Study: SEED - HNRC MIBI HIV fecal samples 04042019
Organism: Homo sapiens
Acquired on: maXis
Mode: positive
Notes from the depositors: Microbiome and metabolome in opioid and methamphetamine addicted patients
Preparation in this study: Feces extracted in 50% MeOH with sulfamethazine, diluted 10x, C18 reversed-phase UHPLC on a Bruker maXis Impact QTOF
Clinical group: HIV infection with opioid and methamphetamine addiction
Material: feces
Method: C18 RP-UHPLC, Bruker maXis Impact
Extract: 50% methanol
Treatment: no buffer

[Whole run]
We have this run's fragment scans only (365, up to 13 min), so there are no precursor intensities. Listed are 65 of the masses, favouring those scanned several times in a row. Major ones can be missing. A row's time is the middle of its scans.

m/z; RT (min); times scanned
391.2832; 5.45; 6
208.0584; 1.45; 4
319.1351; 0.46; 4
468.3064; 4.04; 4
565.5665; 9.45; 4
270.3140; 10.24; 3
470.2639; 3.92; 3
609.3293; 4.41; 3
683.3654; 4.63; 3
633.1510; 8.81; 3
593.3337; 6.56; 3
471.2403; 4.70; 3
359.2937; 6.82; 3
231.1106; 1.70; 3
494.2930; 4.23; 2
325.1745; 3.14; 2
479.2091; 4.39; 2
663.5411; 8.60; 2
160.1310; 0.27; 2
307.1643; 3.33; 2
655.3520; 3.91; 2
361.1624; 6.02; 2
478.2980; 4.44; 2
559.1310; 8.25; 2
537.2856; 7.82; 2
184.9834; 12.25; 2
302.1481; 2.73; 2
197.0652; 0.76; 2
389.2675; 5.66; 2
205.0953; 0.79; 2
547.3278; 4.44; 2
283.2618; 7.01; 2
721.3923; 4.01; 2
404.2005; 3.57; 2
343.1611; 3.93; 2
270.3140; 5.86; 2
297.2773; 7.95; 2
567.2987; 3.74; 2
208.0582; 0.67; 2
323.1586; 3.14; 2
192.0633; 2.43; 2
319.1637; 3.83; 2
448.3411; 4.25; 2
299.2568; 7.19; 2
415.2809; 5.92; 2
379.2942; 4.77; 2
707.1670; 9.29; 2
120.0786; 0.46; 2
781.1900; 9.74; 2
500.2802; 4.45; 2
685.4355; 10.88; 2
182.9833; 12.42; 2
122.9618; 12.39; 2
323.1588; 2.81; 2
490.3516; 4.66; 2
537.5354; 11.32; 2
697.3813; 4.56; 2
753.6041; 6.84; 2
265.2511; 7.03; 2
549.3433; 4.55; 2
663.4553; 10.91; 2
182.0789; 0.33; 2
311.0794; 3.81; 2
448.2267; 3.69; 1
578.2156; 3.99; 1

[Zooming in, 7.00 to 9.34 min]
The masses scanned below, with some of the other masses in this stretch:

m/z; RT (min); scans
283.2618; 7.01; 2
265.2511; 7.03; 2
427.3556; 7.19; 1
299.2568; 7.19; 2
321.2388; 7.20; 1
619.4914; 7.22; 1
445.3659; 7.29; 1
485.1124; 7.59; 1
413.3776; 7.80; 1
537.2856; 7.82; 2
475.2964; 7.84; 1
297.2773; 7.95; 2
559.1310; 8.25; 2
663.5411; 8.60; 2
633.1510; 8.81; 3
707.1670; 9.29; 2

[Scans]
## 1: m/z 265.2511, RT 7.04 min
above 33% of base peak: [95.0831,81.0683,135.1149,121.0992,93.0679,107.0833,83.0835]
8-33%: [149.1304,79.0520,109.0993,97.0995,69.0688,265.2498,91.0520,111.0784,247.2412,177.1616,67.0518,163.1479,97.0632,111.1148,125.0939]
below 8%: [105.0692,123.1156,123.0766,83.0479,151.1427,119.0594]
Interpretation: The ion is C18H33O+. Likely class: Fatty Acyls.
Peaks:
69.0688 C5H9+ (loss of C13H24O)
81.0683 C6H9+ (loss of C12H24O)
83.0479 C5H7O+ (loss of C13H26)
83.0835 C6H11+ (loss of C12H22O)
91.0520 C7H7+
93.0679 C7H9+ (loss of C11H24O)
97.0632 C6H9O+ (loss of C12H24)
97.0995 C7H13+ (loss of C11H20O)
105.0692 C8H9+
107.0833 C8H11+ (loss of C10H22O)
109.0993 C8H13+ (loss of C10H20O)
111.0784 C7H11O+ (loss of C11H22)
111.1148 C8H15+ (loss of C10H18O)
121.0992 C9H13+ (loss of C9H20O)
123.1156 C9H15+ (loss of C9H18O)
125.0939 C8H13O+ (loss of C10H20)
135.1149 C10H15+ (loss of C8H18O)
149.1304 C11H17+ (loss of C7H16O)
177.1616 C13H21+ (loss of C5H12O)
247.2412 C18H31+ (loss of H2O)
265.2498 precursor

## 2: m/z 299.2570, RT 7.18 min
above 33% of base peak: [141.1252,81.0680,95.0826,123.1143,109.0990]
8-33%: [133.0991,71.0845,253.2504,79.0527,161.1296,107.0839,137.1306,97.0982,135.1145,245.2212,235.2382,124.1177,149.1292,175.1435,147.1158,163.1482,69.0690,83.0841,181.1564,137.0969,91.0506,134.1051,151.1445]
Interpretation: [M+H]+ of C18H34O3; best candidate, uncertain: 10-Oxooctadecanoic acid, CCCCCCCCC(=O)CCCCCCCCC(=O)O. Likely class: Fatty Acyls.
Peaks:
69.0690 C5H9+
71.0845 C5H11+
79.0527 C6H7+
81.0680 C6H9+
83.0841 C6H11+
107.0839 C8H11+
109.0990 C8H13+ (loss of C10H22O3)
123.1143 C9H15+ (loss of C9H20O3)
133.0991 C10H13+
135.1145 C10H15+
137.1306 C10H17+ (loss of C8H18O3)
141.1252 C9H17O+ (loss of C9H18O2)
147.1158 C11H15+
161.1296 C12H17+
181.1564 C12H21O+ (loss of C6H14O2)
235.2382 C17H31+ (loss of CH2O2 + H2O)
253.2504 C17H33O+ (loss of CH2O2)
Structure candidates for C18H34O3 [M+H]+, most likely first:
10-Oxooctadecanoic acid, CCCCCCCCC(=O)CCCCCCCCC(=O)O: 0.65
something else: 0.35

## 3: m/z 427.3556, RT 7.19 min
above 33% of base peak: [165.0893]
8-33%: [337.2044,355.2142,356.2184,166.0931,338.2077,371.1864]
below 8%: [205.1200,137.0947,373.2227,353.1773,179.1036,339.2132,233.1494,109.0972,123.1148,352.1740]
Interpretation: Best ion formula, uncertain: C29H47O2+.
Peaks:
137.0947 C9H13O+
165.0893 C10H13O2+
205.1200 C13H17O2+
Structure candidates for C29H46O2 [M+H]+, most likely first:
CC(C)=CCCC(C)=CCCC(C)CCCC1(C)CCc2c(C)c(O)c(C)c(C)c2O1: 0.44
CC(C)=CCCC(C)=CCCC(C)=CCCC(C)CCc1c(C)c(O)c(C)c(C)c1O: 0.04
something else: 0.52

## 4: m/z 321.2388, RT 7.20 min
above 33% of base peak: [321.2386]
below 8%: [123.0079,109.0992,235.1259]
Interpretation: Comes out with scan 2, and together they fit one molecule, C18H34O3, as [M+H]+ there and [M+Na]+ here. So this ion is probably C18H34NaO3+.

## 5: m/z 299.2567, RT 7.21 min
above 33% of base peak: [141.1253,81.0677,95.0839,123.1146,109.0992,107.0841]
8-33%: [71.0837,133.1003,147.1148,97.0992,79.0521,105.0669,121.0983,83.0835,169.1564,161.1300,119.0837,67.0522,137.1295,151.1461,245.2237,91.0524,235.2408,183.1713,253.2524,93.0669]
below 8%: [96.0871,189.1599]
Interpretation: [M+H]+ of C18H34O3; best candidate, uncertain: 10-Oxooctadecanoic acid, CCCCCCCCC(=O)CCCCCCCCC(=O)O. Likely class: Fatty Acyls.
Peaks:
67.0522 C5H7+
71.0837 C5H11+
79.0521 C6H7+
81.0677 C6H9+
83.0835 C6H11+
91.0524 C7H7+
95.0839 C7H11+
97.0992 C7H13+
107.0841 C8H11+
109.0992 C8H13+ (loss of C10H22O3)
119.0837 C9H11+
123.1146 C9H15+ (loss of C9H20O3)
133.1003 C10H13+
141.1253 C9H17O+ (loss of C9H18O2)
147.1148 C11H15+
151.1461 C11H19+ (loss of C7H16O3)
161.1300 C12H17+
169.1564 C11H21O+ (loss of C7H14O2)
183.1713 C12H23O+ (loss of C6H12O2)
235.2408 C17H31+ (loss of CH2O2 + H2O)
245.2237 C18H29+ (loss of 3 H2O)
Structure candidates for C18H34O3 [M+H]+, most likely first:
10-Oxooctadecanoic acid, CCCCCCCCC(=O)CCCCCCCCC(=O)O: 0.65
something else: 0.35

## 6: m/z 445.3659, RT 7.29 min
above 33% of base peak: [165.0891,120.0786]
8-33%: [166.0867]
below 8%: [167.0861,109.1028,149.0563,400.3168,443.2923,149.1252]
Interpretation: Best ion formula, uncertain: C29H49O3+.
Peaks:
165.0891 C10H13O2+
Structure candidates for C29H48O3 [M+H]+, most likely first:
Cc1c(C)c2c(c(C)c1O)CCC(C)(CCCC(C)CCCC(C)CCCC(C)C=O)O2 (in silico): 0.04
Cc1c(C)c2c(c(C)c1O)CCC(C)(CCCC(C)CCCC(C)CCCC1(C)CO1)O2 (in silico): 0.04
Cc1c(C)c2c(c(C)c1O)CCC(C)(C(=O)CCC(C)CCCC(C)CCCC(C)C)O2 (in silico): 0.03
something else: 0.89

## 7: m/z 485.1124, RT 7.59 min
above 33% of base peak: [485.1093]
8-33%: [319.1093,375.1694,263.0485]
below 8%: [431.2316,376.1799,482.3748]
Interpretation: Best ion formula, uncertain: C23H21F3N2NaO3S+. This ion alone may not settle the call.

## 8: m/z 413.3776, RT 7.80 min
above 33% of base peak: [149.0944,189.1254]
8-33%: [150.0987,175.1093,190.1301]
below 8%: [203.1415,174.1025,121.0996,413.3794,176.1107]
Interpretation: Tentatively alpha-Tocopherol, Cc1c(C)c2c(c(C)c1O)CCC(C)(CCCC(C)CCCC(C)CCCC(C)C)O2 or a related isomer (C29H50O2, [M+H-H2O]+). Likely class: Prenol lipids.
Peaks:
149.0944 C10H13O+
175.1093 C12H15O+
189.1254 C13H17O+
203.1415 C14H19O+

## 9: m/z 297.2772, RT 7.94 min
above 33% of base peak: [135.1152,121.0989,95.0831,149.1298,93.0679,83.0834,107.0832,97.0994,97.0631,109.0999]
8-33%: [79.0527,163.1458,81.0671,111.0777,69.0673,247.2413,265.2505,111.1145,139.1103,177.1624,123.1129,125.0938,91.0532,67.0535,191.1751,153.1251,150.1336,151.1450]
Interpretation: Ion C19H37O2+, likely [M+H]+ of C19H36O2; structure open. Likely class: Fatty Acyls.
Peaks:
67.0535 C5H7+
79.0527 C6H7+
83.0834 C6H11+
91.0532 C7H7+
93.0679 C7H9+
97.0631 C6H9O+
97.0994 C7H13+
107.0832 C8H11+
109.0999 C8H13+ (loss of C11H24O2)
111.1145 C8H15+ (loss of C11H22O2)
121.0989 C9H13+
125.0938 C8H13O+ (loss of C11H24O)
135.1152 C10H15+
139.1103 C9H15O+ (loss of C10H22O)
149.1298 C11H17+
153.1251 C10H17O+ (loss of C9H20O)
163.1458 C12H19+
247.2413 C18H31+
265.2505 C18H33O+ (loss of CH4O)

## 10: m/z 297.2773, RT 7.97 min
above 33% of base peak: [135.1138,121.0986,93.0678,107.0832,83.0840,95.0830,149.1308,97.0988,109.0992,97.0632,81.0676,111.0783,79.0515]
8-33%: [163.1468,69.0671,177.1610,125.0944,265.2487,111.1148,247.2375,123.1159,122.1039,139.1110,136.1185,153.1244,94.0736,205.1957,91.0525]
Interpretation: The ion is C19H37O2+. Likely class: Fatty Acyls.
Peaks:
83.0840 C6H11+
91.0525 C7H7+
93.0678 C7H9+
97.0632 C6H9O+
107.0832 C8H11+
109.0992 C8H13+ (loss of C11H24O2)
111.0783 C7H11O+ (loss of C12H26O)
111.1148 C8H15+ (loss of C11H22O2)
121.0986 C9H13+
123.1159 C9H15+ (loss of C10H22O2)
125.0944 C8H13O+ (loss of C11H24O)
139.1110 C9H15O+ (loss of C10H22O)
149.1308 C11H17+
153.1244 C10H17O+ (loss of C9H20O)
163.1468 C12H19+
247.2375 C18H31+
265.2487 C18H33O+ (loss of CH4O)

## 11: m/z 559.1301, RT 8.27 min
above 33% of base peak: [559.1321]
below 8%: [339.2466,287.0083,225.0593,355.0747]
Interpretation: Likely siloxane background ion. A better scan would help confirm this.

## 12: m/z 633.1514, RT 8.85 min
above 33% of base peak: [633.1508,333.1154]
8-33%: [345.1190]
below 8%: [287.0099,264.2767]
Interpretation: Likely siloxane background ion. A better scan would help confirm this.

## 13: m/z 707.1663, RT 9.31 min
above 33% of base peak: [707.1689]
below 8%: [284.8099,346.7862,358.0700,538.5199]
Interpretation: Likely siloxane background ion. A better scan would help confirm this.

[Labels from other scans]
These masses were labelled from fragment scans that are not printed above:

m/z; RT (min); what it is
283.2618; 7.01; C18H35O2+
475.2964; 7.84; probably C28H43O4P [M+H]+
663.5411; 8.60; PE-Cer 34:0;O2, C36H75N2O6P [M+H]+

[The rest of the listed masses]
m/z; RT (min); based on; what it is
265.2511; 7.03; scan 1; C18H33O+
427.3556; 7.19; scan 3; tentatively C29H47O2+
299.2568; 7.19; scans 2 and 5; tentatively 10-Oxooctadecanoic acid, C18H34O3 [M+H]+
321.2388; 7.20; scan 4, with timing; probably [M+Na]+ of the molecule that gives 299.2568 (tentatively 10-Oxooctadecanoic acid)
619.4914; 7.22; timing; probably [2M+Na]+ of the molecule that gives 299.2568 (tentatively 10-Oxooctadecanoic acid)
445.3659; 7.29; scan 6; tentatively C29H49O3+
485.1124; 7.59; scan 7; tentatively C23H21F3N2NaO3S+
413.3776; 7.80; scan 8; tentatively alpha-Tocopherol or an isomer, C29H50O2 [M+H-H2O]+
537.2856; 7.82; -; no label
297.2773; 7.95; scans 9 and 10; probably C19H36O2 [M+H]+
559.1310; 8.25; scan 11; probably a siloxane background ion
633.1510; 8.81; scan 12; probably a siloxane background ion
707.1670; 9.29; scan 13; probably a siloxane background ion

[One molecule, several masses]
- At 7.19 min, 3 masses probably come from one molecule, tentatively 10-Oxooctadecanoic acid (C18H34O3): 299.2568 [M+H]+, 321.2388 [M+Na]+ and 619.4914 [2M+Na]+.